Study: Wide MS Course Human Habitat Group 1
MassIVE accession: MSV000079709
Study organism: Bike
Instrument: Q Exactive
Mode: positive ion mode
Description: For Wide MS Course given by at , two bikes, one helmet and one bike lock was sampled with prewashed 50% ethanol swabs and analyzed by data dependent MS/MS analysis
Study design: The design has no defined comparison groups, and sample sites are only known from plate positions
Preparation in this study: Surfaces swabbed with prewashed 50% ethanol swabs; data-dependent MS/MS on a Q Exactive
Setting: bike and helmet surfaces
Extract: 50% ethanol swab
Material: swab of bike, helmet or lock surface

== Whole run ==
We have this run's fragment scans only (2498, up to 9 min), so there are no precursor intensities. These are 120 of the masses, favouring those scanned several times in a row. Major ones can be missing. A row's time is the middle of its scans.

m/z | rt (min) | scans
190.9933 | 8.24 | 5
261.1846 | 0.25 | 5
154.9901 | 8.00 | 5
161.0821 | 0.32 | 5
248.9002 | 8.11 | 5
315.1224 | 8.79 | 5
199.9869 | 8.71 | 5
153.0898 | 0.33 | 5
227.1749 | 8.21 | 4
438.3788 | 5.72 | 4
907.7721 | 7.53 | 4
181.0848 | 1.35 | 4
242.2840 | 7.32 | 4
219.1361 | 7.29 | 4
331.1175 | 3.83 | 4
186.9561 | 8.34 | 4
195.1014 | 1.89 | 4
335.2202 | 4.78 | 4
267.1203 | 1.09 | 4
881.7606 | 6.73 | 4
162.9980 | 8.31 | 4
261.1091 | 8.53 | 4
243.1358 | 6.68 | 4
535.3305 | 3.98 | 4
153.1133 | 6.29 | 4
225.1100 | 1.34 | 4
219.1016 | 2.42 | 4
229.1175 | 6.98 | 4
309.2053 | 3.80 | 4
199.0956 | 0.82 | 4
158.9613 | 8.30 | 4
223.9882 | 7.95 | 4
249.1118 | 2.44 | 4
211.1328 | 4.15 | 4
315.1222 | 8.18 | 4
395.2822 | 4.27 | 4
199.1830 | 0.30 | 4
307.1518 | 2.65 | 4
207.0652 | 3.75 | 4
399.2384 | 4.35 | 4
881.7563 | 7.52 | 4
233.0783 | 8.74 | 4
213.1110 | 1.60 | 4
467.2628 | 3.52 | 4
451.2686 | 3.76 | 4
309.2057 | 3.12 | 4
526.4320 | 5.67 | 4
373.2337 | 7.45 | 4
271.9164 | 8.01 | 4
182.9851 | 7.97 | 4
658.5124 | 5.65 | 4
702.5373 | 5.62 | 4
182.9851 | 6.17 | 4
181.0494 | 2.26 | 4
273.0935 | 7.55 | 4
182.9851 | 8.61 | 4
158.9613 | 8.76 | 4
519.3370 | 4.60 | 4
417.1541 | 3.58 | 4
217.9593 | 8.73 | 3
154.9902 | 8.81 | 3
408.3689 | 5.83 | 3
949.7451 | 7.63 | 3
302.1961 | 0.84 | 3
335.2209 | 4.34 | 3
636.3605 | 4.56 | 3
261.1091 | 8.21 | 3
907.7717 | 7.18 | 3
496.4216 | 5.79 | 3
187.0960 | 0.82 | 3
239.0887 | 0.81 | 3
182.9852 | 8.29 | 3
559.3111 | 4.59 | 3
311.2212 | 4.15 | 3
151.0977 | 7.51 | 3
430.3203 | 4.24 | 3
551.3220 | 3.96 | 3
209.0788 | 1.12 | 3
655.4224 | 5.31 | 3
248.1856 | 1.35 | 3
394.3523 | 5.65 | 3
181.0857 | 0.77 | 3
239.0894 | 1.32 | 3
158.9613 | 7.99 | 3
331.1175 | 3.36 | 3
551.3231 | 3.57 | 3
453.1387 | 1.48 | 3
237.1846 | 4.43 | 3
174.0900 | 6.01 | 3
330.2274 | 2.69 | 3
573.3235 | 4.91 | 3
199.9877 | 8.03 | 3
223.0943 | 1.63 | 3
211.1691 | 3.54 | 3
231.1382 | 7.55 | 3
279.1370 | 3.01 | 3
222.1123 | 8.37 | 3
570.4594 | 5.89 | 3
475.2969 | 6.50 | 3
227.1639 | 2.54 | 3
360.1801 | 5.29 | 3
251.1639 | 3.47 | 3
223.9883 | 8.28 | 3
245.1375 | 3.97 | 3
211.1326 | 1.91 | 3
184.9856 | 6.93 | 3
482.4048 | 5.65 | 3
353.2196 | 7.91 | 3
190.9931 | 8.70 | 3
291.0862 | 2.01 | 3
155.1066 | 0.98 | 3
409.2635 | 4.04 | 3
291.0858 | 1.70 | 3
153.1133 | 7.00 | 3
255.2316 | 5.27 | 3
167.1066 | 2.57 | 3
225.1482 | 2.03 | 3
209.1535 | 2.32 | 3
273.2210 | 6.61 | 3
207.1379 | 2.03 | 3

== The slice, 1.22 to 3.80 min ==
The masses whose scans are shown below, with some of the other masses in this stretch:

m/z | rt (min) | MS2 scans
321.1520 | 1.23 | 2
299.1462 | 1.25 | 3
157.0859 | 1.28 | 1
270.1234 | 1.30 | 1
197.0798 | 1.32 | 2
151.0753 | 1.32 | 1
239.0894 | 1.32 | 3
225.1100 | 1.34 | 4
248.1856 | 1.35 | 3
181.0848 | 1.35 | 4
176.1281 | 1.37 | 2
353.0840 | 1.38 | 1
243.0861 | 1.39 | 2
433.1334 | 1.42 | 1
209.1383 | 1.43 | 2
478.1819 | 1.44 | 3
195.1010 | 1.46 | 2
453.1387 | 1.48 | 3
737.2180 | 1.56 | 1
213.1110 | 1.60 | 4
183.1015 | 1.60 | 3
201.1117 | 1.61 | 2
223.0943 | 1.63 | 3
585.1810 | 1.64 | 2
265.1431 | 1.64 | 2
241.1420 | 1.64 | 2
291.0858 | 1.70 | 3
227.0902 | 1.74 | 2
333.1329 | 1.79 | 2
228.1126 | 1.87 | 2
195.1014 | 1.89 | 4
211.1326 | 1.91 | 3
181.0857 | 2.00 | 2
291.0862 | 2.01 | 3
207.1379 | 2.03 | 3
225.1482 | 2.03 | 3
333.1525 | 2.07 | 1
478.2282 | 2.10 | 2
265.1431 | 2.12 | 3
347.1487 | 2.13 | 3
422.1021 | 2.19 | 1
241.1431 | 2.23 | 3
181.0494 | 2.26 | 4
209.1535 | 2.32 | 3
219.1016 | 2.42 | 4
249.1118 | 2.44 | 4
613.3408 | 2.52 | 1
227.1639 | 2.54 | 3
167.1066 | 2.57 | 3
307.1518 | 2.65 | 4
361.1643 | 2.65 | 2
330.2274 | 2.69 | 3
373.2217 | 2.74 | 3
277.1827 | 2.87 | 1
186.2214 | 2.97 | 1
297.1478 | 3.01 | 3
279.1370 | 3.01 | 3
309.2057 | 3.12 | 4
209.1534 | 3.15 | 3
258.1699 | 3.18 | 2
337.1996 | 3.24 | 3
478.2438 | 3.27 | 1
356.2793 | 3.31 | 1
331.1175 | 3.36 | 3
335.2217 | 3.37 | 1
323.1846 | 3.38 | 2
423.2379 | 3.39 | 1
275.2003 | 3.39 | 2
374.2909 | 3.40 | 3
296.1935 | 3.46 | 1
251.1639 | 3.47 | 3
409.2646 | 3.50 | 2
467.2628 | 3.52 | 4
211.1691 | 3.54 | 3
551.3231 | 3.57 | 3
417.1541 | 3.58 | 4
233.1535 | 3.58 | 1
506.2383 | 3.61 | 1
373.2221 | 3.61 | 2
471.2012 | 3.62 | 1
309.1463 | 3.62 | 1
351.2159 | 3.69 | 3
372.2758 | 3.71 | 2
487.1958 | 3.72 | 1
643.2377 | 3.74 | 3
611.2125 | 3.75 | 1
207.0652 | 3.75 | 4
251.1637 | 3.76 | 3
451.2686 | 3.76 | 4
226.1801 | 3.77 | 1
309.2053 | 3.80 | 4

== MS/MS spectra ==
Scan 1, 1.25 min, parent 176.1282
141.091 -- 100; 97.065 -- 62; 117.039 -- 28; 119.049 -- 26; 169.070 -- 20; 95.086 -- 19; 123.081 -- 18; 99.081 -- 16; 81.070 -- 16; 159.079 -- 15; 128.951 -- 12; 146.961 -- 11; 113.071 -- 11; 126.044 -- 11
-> Likely formula C8H14O3 ([M+NH4]+, ion C8H18NO3+).
Assigned peaks: m/z 81.070 C6H9+ | m/z 95.086 C7H11+ | m/z 97.065 C6H9O+ | m/z 99.081 C6H11O+ loss of C2H7NO2 | m/z 141.091 C8H13O2+ loss of H2O + NH3

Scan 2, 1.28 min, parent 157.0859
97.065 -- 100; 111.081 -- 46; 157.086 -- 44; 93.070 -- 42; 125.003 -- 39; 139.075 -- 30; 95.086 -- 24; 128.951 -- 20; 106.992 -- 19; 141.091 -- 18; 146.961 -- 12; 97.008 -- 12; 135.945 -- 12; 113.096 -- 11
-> Ion formula C8H13O3+; adduct and structure open.
Assigned peaks: m/z 93.070 C7H9+ loss of CH2O2 + H2O | m/z 95.086 C7H11+ loss of CH2O3 | m/z 97.065 C6H9O+ loss of C2H4O2 | m/z 111.081 C7H11O+ loss of CH2O2 | m/z 113.096 C7H13O+ loss of CO2 | m/z 139.075 C8H11O2+ loss of H2O | m/z 157.086 C8H13O3+ (precursor)

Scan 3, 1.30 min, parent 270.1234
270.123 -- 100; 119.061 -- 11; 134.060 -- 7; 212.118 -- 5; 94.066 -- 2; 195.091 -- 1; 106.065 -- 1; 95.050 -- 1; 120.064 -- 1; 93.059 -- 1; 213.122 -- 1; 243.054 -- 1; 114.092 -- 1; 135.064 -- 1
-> Likely formula C15H15N3O2 ([M+H]+, ion C15H16N3O2+).
Assigned peaks: m/z 94.066 C6H8N+ | m/z 95.050 C6H7O+ | m/z 106.065 C7H8N+ | m/z 119.061 C7H7N2+ | m/z 134.060 C8H8NO+ | m/z 195.091 C13H11N2+ loss of C2H5NO2 | m/z 212.118 C13H14N3+ loss of C2H2O2 | m/z 270.123 C15H16N3O2+ (precursor)

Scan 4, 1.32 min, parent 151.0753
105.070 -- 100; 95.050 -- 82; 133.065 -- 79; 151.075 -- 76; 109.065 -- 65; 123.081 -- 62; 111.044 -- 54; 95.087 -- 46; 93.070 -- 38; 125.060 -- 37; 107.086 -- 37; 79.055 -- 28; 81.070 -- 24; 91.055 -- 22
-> Ion formula C9H11O2+; adduct and structure open.
Assigned peaks: m/z 79.055 C6H7+ loss of C3H4O2 | m/z 81.070 C6H9+ loss of C3H2O2 | m/z 91.055 C7H7+ loss of C2H4O2 | m/z 93.070 C7H9+ loss of C2H2O2 | m/z 95.050 C6H7O+ loss of C3H4O | m/z 105.070 C8H9+ loss of CH2O2 | m/z 107.086 C8H11+ loss of CO2 | m/z 109.065 C7H9O+ loss of C2H2O | m/z 111.044 C6H7O2+ loss of C3H4 | m/z 125.060 C7H9O2+ loss of C2H2 | m/z 133.065 C9H9O+ loss of H2O | m/z 151.075 C9H11O2+ (precursor)

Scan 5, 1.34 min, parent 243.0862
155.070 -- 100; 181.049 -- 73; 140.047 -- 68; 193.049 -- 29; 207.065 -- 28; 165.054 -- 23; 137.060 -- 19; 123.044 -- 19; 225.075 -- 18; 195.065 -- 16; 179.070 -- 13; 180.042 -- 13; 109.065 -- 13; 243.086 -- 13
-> Likely formula C11H14O6 ([M+H]+, ion C11H15O6+).
Assigned peaks: m/z 109.065 C7H9O+ | m/z 123.044 C7H7O2+ | m/z 137.060 C8H9O2+ | m/z 140.047 C7H8O3+• | m/z 155.070 C8H11O3+ loss of C3H4O3 | m/z 165.054 C9H9O3+ loss of C2H6O3 | m/z 179.070 C10H11O3+ loss of CH2O2 + H2O | m/z 180.042 C9H8O4+• | m/z 181.049 C9H9O4+ loss of C2H6O2 | m/z 193.049 C10H9O4+ | m/z 195.065 C10H11O4+ loss of CH4O2 | m/z 207.065 C11H11O4+ loss of 2 H2O | m/z 225.075 C11H13O5+ loss of H2O | m/z 243.086 C11H15O6+ (precursor)
Possible structures for C11H14O6 [M+H]+ (probability): 2,3-dihydroxy-1-(4-hydroxy-3,5-dimethoxyphenyl)propan-1-one, COc1cc(C(=O)C(O)CO)cc(OC)c1O (0.48) | methyl 2-hydroxy-2-(4-hydroxy-3,5-dimethoxyphenyl)acetate, COC(=O)C(O)c1cc(OC)c(O)c(OC)c1 (0.04) | none of these (0.48)

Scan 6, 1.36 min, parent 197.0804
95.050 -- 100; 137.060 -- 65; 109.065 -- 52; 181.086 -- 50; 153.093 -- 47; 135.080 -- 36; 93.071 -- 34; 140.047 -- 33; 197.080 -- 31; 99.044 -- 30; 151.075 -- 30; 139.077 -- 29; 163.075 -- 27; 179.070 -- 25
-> Best ion formula, uncertain: C10H13O4+. Possibly formed in the source.
Assigned peaks: m/z 95.050 C6H7O+ | m/z 99.044 C5H7O2+ loss of C5H6O2 | m/z 109.065 C7H9O+ loss of C3H4O3 | m/z 137.060 C8H9O2+ loss of C2H4O2 | m/z 140.047 C7H8O3+• | m/z 151.075 C9H11O2+ loss of CH2O2 | m/z 179.070 C10H11O3+ loss of H2O | m/z 197.080 C10H13O4+ (precursor)

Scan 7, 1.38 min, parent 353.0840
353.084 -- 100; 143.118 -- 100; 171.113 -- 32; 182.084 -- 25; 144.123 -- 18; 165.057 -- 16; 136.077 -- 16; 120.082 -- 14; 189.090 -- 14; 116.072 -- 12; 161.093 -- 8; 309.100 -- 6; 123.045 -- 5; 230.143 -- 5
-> Small ions: 171.113 C8H15N2O2+, 143.118 C7H15N2O+.

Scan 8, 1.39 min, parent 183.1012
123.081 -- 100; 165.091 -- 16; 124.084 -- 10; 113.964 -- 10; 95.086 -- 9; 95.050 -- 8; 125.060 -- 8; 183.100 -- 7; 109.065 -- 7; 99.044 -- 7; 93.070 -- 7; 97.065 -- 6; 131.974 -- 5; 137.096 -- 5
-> Ion formula C10H15O3+; adduct and structure open.
Assigned peaks: m/z 93.070 C7H9+ loss of C3H6O3 | m/z 95.050 C6H7O+ loss of C4H8O2 | m/z 95.086 C7H11+ loss of C3H4O3 | m/z 97.065 C6H9O+ loss of C4H6O2 | m/z 99.044 C5H7O2+ loss of C5H8O | m/z 109.065 C7H9O+ loss of C3H6O2 | m/z 125.060 C7H9O2+ loss of C3H6O | m/z 137.096 C9H13O+ loss of CH2O2 | m/z 165.091 C10H13O2+ loss of H2O | m/z 183.100 C10H15O3+ (precursor)

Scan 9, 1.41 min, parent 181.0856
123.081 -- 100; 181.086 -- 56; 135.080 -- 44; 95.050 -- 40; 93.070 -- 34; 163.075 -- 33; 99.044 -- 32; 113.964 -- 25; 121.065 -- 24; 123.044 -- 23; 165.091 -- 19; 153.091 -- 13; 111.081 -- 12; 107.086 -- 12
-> Ion formula C10H13O3+; adduct and structure open.
Assigned peaks: m/z 93.070 C7H9+ loss of C3H4O3 | m/z 95.050 C6H7O+ loss of C4H6O2 | m/z 99.044 C5H7O2+ loss of C5H6O | m/z 107.086 C8H11+ loss of C2H2O3 | m/z 111.081 C7H11O+ loss of C3H2O2 | m/z 121.065 C8H9O+ loss of C2H4O2 | m/z 123.044 C7H7O2+ loss of C3H6O | m/z 153.091 C9H13O2+ loss of CO | m/z 163.075 C10H11O2+ loss of H2O | m/z 181.086 C10H13O3+ (precursor)

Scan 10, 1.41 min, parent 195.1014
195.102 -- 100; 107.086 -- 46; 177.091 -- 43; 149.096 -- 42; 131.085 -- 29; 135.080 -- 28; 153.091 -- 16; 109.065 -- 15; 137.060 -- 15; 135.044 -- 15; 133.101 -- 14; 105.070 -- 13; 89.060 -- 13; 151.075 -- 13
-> Ion formula C11H15O3+; adduct and structure open.
Assigned peaks: m/z 105.070 C8H9+ loss of C3H6O3 | m/z 107.086 C8H11+ loss of C3H4O3 | m/z 109.065 C7H9O+ loss of C4H6O2 | m/z 131.085 C10H11+ loss of CH2O2 + H2O | m/z 135.044 C8H7O2+ loss of C3H8O | m/z 137.060 C8H9O2+ loss of C3H6O | m/z 151.075 C9H11O2+ loss of C2H4O | m/z 153.091 C9H13O2+ loss of C2H2O | m/z 177.091 C11H13O2+ loss of H2O | m/z 195.102 C11H15O3+ (precursor)

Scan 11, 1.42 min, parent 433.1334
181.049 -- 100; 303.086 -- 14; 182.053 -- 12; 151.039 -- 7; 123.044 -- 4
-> Ion formula C18H25O12+; adduct and structure open.
Assigned peaks: m/z 151.039 C8H7O3+ | m/z 181.049 C9H9O4+ | m/z 303.086 C16H15O6+

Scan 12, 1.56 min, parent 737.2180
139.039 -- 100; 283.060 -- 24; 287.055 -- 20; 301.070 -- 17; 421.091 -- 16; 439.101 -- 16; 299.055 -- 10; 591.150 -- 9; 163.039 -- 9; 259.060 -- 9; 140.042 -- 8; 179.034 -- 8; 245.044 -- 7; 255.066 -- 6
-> Small ions: 139.039 C7H7O3+. Tentative formulas, best first: C36H37N2O15+ 0.23.

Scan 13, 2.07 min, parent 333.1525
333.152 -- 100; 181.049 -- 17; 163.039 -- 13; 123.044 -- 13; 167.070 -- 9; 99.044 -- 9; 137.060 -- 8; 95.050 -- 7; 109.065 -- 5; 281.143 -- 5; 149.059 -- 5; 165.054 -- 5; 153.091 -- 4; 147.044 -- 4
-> Small ions: 123.044 C7H7O2+, 109.065 C7H9O+, 99.044 C5H7O2+, 95.050 C6H7O+.

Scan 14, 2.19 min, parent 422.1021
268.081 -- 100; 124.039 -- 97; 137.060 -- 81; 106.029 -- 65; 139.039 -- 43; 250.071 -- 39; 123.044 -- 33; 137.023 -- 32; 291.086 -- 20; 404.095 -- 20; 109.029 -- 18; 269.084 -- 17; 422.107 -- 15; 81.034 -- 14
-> Small ions: 139.039 C7H7O3+, 124.039 C6H6NO2+, 123.044 C7H7O2+, 109.029 C6H5O2+, 81.034 C5H5O+. Tentative formulas, best first: C18H20N3O7S+ 0.29.

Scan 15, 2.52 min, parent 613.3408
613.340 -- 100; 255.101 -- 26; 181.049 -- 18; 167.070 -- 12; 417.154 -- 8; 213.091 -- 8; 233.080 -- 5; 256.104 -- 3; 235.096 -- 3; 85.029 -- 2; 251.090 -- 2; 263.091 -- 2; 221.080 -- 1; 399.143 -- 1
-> [M+Na]+ of C26H54O14, probably HO-PEG13-OH, OCCOCCOCCOCCOCCOCCOCCOCCOCCOCCOCCOCCOCCO. Another ion of the same compound would help confirm this.
Assigned peaks: m/z 85.029 C4H5O2+ | m/z 167.070 C9H11O3+ | m/z 181.049 C9H9O4+ | m/z 213.091 C14H13O2+ | m/z 221.080 C12H13O4+ | m/z 233.080 C13H13O4+ | m/z 235.096 C13H15O4+ | m/z 251.090 C13H15O5+ | m/z 255.101 C16H15O3+ | m/z 263.091 C14H15O5+ | m/z 613.340 C26H54NaO14+ (precursor)

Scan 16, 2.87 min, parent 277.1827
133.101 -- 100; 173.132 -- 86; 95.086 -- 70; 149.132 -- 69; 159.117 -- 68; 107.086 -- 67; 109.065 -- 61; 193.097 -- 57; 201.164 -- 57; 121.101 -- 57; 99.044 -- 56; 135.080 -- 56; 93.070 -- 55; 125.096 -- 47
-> Tentative formulas, best first: C14H29O3S+ 0.42.

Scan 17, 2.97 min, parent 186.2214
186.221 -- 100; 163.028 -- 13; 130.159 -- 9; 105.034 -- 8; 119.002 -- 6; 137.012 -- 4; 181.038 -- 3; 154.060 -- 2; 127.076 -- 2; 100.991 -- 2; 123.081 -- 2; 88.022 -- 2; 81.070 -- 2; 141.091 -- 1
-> Best ion formula, uncertain: C12H28N+.

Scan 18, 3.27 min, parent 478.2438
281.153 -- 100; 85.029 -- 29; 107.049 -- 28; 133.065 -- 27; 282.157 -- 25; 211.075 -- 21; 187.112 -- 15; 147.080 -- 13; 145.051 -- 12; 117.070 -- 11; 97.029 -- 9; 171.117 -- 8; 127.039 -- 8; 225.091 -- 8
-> [M+NH4]+ of C25H32O8; a weak lead is Aceroside I, OCC1OC(Oc2ccc3cc2Oc2ccc(cc2)CCC(O)CCCC3)C(O)C(O)C1O or something close to it.
Assigned peaks: m/z 85.029 C4H5O2+ | m/z 97.029 C5H5O2+ | m/z 107.049 C7H7O+ | m/z 117.070 C9H9+ | m/z 127.039 C6H7O3+ | m/z 133.065 C9H9O+ | m/z 147.080 C10H11O+ | m/z 171.117 C13H15+ | m/z 187.112 C13H15O+ | m/z 211.075 C14H11O2+ | m/z 225.091 C15H13O2+ | m/z 281.153 C19H21O2+
Possible structures for C25H32O8 [M+NH4]+ (probability): Aceroside I, OCC1OC(Oc2ccc3cc2Oc2ccc(cc2)CCC(O)CCCC3)C(O)C(O)C1O (0.20) | Aceroside B1, OCC1OC(Oc2ccc3cc2Oc2ccc(cc2)CCCCC(O)CC3)C(O)C(O)C1O (0.10) | OCC1OC(Oc2cc3ccc2Oc2ccc(cc2)CCC(O)CCCC3)C(O)C(O)C1O (0.03) | none of these (0.67)

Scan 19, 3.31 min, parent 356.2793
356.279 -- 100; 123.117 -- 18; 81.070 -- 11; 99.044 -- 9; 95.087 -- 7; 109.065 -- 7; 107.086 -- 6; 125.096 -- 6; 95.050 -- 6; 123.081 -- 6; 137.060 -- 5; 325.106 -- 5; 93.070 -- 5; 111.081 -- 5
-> Best ion formula, uncertain: C20H38NO4+.
Assigned peaks: m/z 81.070 C6H9+ | m/z 93.070 C7H9+ | m/z 95.050 C6H7O+ | m/z 99.044 C5H7O2+ | m/z 107.086 C8H11+ | m/z 109.065 C7H9O+ | m/z 111.081 C7H11O+ | m/z 123.117 C9H15+ | m/z 137.060 C8H9O2+ | m/z 356.279 C20H38NO4+ (precursor)

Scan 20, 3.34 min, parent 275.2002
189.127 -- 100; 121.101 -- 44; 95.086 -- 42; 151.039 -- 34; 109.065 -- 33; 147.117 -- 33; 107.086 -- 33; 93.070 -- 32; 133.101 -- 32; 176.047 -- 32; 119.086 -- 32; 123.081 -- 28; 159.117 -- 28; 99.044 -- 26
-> Ion formula C18H27O2+; adduct and structure open.
Assigned peaks: m/z 93.070 C7H9+ | m/z 95.086 C7H11+ | m/z 99.044 C5H7O2+ | m/z 107.086 C8H11+ | m/z 109.065 C7H9O+ | m/z 119.086 C9H11+ | m/z 147.117 C11H15+ | m/z 159.117 C12H15+ | m/z 189.127 C13H17O+ loss of C5H10O

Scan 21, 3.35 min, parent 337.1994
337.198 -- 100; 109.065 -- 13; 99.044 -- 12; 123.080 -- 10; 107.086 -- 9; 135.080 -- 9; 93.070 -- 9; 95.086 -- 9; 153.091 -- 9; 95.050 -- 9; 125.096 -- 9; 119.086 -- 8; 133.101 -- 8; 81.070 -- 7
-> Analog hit: FA 18:3;O2 | [M+H-H2O]+ | delta +43.9898 | +CO2. Ion formula C19H29O5+. The link is tentative.
Assigned peaks: m/z 81.070 C6H9+ | m/z 93.070 C7H9+ | m/z 95.050 C6H7O+ | m/z 95.086 C7H11+ | m/z 99.044 C5H7O2+ | m/z 107.086 C8H11+ | m/z 109.065 C7H9O+ | m/z 119.086 C9H11+ | m/z 153.091 C9H13O2+ | m/z 337.198 C19H29O5+ (precursor)

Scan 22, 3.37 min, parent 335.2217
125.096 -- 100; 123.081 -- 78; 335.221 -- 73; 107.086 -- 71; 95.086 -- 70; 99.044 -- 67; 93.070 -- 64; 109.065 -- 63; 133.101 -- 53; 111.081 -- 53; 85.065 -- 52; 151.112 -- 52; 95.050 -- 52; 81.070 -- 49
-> Ion formula C20H31O4+; adduct and structure open.
Assigned peaks: m/z 81.070 C6H9+ | m/z 85.065 C5H9O+ | m/z 93.070 C7H9+ | m/z 95.050 C6H7O+ | m/z 95.086 C7H11+ | m/z 99.044 C5H7O2+ | m/z 107.086 C8H11+ | m/z 109.065 C7H9O+ | m/z 111.081 C7H11O+ | m/z 151.112 C10H15O+ | m/z 335.221 C20H31O4+ (precursor)

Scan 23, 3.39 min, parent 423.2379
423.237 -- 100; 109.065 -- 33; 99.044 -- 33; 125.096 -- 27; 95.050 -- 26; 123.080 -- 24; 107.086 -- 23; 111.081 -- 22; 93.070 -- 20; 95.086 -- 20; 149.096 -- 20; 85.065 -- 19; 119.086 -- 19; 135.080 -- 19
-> Tentative formulas, best first: C23H35O7+ 0.80. If right, neutral C23H34O7, [M+H]+. Assuming C23H35O7+: fragment formulas: 119.086 C9H11+, 111.081 C7H11O+, 109.065 C7H9O+, 107.086 C8H11+, 99.044 C5H7O2+, 95.086 C7H11+, 95.050 C6H7O+, 93.070 C7H9+, 85.065 C5H9O+. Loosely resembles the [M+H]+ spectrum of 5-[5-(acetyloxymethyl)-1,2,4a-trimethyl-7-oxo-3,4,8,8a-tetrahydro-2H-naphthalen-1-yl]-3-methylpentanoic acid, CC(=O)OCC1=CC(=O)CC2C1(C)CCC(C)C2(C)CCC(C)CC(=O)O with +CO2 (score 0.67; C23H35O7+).

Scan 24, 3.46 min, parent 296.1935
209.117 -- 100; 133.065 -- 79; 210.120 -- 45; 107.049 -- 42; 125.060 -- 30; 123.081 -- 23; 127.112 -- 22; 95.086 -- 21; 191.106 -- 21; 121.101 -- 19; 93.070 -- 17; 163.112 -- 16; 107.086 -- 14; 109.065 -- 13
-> Likely formula C17H26O4 ([M+H]+, ion C17H27O4+). The selected precursor is its M+1 isotope peak.

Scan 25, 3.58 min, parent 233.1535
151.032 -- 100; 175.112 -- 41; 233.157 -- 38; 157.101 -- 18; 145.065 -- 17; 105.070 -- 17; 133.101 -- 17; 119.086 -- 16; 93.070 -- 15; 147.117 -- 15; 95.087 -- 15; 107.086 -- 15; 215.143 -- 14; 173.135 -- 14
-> Ion formula C15H21O2+; adduct and structure open.
Assigned peaks: m/z 93.070 C7H9+ | m/z 105.070 C8H9+ | m/z 107.086 C8H11+ | m/z 119.086 C9H11+ | m/z 145.065 C10H9O+ loss of C5H12O | m/z 147.117 C11H15+ loss of C4H6O2 | m/z 157.101 C12H13+ loss of C3H8O2 | m/z 175.112 C12H15O+ loss of C3H6O | m/z 215.143 C15H19O+ loss of H2O

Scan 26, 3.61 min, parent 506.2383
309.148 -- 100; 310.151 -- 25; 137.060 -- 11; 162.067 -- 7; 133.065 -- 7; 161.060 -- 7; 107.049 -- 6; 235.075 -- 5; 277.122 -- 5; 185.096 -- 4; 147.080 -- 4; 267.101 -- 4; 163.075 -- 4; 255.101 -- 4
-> Likely formula C26H32O9 ([M+NH4]+, ion C26H36NO9+).
Assigned peaks: m/z 107.049 C7H7O+ | m/z 133.065 C9H9O+ | m/z 137.060 C8H9O2+ | m/z 147.080 C10H11O+ | m/z 161.060 C10H9O2+ | m/z 185.096 C13H13O+ | m/z 235.075 C16H11O2+ | m/z 277.122 C19H17O2+ | m/z 309.148 C20H21O3+

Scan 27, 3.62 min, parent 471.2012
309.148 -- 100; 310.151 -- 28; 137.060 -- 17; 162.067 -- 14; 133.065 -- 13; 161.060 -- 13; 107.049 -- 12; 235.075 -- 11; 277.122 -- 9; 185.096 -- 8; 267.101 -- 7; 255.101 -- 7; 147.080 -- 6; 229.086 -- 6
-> Comes out with scan 26, and together they fit one molecule, C26H32O9, as [M+NH4]+ there and [M+H-H2O]+ here. That would make the ion C26H31O8+.
Assigned peaks: m/z 107.049 C7H7O+ | m/z 133.065 C9H9O+ | m/z 137.060 C8H9O2+ | m/z 147.080 C10H11O+ | m/z 161.060 C10H9O2+ | m/z 162.067 C10H10O2+• | m/z 185.096 C13H13O+ | m/z 229.086 C14H13O3+ | m/z 235.075 C16H11O2+ | m/z 255.101 C16H15O3+ | m/z 267.101 C17H15O3+ | m/z 277.122 C19H17O2+ | m/z 309.148 C20H21O3+

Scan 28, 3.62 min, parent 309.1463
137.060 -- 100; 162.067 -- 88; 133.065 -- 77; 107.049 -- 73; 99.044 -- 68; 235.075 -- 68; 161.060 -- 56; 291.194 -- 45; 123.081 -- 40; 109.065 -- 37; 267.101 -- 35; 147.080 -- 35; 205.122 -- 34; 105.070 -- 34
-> Small ions: 109.065 C7H9O+, 107.049 C7H7O+, 105.070 C8H9+, 99.044 C5H7O2+. Tentative formulas, best first: C13H26O6P+ 0.40.

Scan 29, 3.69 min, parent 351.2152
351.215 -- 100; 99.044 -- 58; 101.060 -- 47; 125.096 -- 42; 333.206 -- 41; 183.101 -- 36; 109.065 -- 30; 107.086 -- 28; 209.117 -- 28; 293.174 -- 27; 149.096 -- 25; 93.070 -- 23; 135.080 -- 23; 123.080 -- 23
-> Ion formula C20H31O5+; adduct and structure open.
Assigned peaks: m/z 93.070 C7H9+ | m/z 99.044 C5H7O2+ | m/z 101.060 C5H9O2+ | m/z 107.086 C8H11+ | m/z 109.065 C7H9O+ | m/z 183.101 C10H15O3+ | m/z 209.117 C12H17O3+ | m/z 293.174 C17H25O4+ loss of C3H6O | m/z 333.206 C20H29O4+ loss of H2O | m/z 351.215 C20H31O5+ (precursor)

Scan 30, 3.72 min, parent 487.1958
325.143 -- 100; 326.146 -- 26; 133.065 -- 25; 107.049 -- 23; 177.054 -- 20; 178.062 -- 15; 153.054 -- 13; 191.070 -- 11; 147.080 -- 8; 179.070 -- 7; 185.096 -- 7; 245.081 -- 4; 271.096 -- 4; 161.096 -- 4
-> Precursor ion composition C26H31O9+; no structure assigned.
Assigned peaks: m/z 107.049 C7H7O+ | m/z 133.065 C9H9O+ | m/z 147.080 C10H11O+ | m/z 153.054 C8H9O3+ | m/z 177.054 C10H9O3+ | m/z 178.062 C10H10O3+• | m/z 179.070 C10H11O3+ | m/z 185.096 C13H13O+ | m/z 191.070 C11H11O3+ | m/z 245.081 C14H13O4+ | m/z 271.096 C16H15O4+ | m/z 325.143 C20H21O4+

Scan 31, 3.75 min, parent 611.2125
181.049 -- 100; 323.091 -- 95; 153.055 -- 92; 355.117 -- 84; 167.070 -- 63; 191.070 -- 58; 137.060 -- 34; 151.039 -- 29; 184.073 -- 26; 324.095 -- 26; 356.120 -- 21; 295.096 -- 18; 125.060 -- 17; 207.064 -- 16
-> Likely formula C32H34O12 ([M+H]+, ion C32H35O12+).
Assigned peaks: m/z 125.060 C7H9O2+ | m/z 137.060 C8H9O2+ | m/z 151.039 C8H7O3+ | m/z 153.055 C8H9O3+ | m/z 167.070 C9H11O3+ | m/z 181.049 C9H9O4+ | m/z 191.070 C11H11O3+ | m/z 207.064 C11H11O4+ | m/z 295.096 C18H15O4+ | m/z 323.091 C19H15O5+ | m/z 355.117 C20H19O6+

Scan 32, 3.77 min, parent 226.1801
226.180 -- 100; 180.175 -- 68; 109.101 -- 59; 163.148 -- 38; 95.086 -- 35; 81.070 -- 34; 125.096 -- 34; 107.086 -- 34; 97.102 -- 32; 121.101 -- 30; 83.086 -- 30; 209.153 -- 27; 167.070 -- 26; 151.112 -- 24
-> Ion formula C13H24NO2+; adduct and structure open.
Assigned peaks: m/z 81.070 C6H9+ | m/z 83.086 C6H11+ | m/z 95.086 C7H11+ | m/z 97.102 C7H13+ | m/z 107.086 C8H11+ | m/z 109.101 C8H13+ | m/z 151.112 C10H15O+ loss of C3H9NO | m/z 163.148 C12H19+ loss of CH5NO2 | m/z 180.175 C12H22N+ loss of CH2O2 | m/z 209.153 C13H21O2+ loss of NH3 | m/z 226.180 C13H24NO2+ (precursor)

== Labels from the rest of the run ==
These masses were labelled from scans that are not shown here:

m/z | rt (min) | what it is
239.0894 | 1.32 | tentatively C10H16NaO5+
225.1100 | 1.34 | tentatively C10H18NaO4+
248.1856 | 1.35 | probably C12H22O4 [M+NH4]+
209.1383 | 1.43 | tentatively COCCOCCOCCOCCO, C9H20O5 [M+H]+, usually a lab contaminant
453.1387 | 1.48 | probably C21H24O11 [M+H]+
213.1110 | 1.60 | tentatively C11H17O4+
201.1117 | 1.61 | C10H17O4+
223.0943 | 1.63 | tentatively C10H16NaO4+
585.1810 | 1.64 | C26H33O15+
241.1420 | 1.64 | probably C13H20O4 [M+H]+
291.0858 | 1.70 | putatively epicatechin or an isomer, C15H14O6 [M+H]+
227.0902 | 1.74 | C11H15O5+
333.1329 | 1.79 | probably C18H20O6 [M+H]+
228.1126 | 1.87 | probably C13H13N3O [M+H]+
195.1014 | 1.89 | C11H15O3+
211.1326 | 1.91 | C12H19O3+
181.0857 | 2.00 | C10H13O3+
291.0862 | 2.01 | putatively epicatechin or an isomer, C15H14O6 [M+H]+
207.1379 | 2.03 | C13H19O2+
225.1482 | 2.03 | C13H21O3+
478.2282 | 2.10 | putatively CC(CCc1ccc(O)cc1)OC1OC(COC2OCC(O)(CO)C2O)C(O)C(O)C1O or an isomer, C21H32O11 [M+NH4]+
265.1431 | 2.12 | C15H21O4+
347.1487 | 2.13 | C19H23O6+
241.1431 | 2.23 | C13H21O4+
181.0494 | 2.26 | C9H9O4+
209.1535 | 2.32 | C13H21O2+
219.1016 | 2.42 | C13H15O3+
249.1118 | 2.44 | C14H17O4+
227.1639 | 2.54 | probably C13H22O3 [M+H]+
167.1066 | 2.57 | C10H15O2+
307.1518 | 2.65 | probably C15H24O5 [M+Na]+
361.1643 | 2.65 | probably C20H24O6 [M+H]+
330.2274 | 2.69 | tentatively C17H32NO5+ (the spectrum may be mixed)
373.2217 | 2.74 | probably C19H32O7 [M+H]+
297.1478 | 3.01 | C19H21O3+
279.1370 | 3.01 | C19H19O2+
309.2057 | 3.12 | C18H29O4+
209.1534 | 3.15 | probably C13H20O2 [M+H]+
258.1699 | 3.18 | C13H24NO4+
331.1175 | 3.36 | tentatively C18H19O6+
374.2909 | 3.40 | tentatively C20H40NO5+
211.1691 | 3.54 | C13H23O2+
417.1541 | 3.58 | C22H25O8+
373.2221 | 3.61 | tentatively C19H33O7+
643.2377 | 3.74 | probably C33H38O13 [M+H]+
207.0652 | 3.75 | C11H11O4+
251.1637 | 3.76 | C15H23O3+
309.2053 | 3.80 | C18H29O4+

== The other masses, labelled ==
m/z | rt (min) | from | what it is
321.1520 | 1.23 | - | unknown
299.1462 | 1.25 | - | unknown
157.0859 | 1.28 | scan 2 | C8H13O3+
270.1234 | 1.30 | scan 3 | probably C15H15N3O2 [M+H]+
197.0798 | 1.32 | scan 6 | tentatively C10H13O4+
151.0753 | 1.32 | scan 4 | C9H11O2+
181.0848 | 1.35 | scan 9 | C10H13O3+
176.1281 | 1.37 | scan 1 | probably C8H14O3 [M+NH4]+
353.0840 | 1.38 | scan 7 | unknown
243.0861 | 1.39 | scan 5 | probably C11H14O6 [M+H]+
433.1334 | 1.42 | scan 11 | C18H25O12+
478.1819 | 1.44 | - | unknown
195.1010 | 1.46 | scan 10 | C11H15O3+
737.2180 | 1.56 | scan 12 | unknown
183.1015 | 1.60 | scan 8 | C10H15O3+
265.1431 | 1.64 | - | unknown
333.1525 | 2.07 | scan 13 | unknown
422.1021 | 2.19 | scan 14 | unknown
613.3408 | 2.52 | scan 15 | likely HO-PEG13-OH, C26H54O14 [M+Na]+, usually a lab contaminant
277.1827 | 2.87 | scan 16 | unknown
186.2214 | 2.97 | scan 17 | tentatively C12H28N+
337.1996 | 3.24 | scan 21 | C19H29O5+
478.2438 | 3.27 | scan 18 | tentatively Aceroside I or an isomer, C25H32O8 [M+NH4]+
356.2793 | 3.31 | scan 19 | tentatively C20H38NO4+
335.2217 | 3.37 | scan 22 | C20H31O4+
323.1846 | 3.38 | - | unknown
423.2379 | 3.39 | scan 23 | unknown
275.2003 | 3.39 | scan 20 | C18H27O2+
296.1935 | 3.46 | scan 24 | perhaps an isotope peak of C17H27O4+
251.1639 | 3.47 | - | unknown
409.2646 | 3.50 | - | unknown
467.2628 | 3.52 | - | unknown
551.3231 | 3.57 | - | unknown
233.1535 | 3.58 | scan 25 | C15H21O2+
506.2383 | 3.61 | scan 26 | probably C26H32O9 [M+NH4]+
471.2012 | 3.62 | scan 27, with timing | probably [M+H-H2O]+ of the molecule that gives 506.2383 (C26H32O9)
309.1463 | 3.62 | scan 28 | unknown
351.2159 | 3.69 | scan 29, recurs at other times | C20H31O5+ (perhaps background, or a peak's tail)
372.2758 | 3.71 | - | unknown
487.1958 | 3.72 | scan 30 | C26H31O9+
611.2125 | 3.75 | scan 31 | probably C32H34O12 [M+H]+
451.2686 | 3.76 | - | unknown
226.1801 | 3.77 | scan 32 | C13H24NO2+

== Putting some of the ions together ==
- At 3.61 min, 2 masses probably come from one molecule, C26H32O9: 506.2383 [M+NH4]+ and 471.2012 [M+H-H2O]+.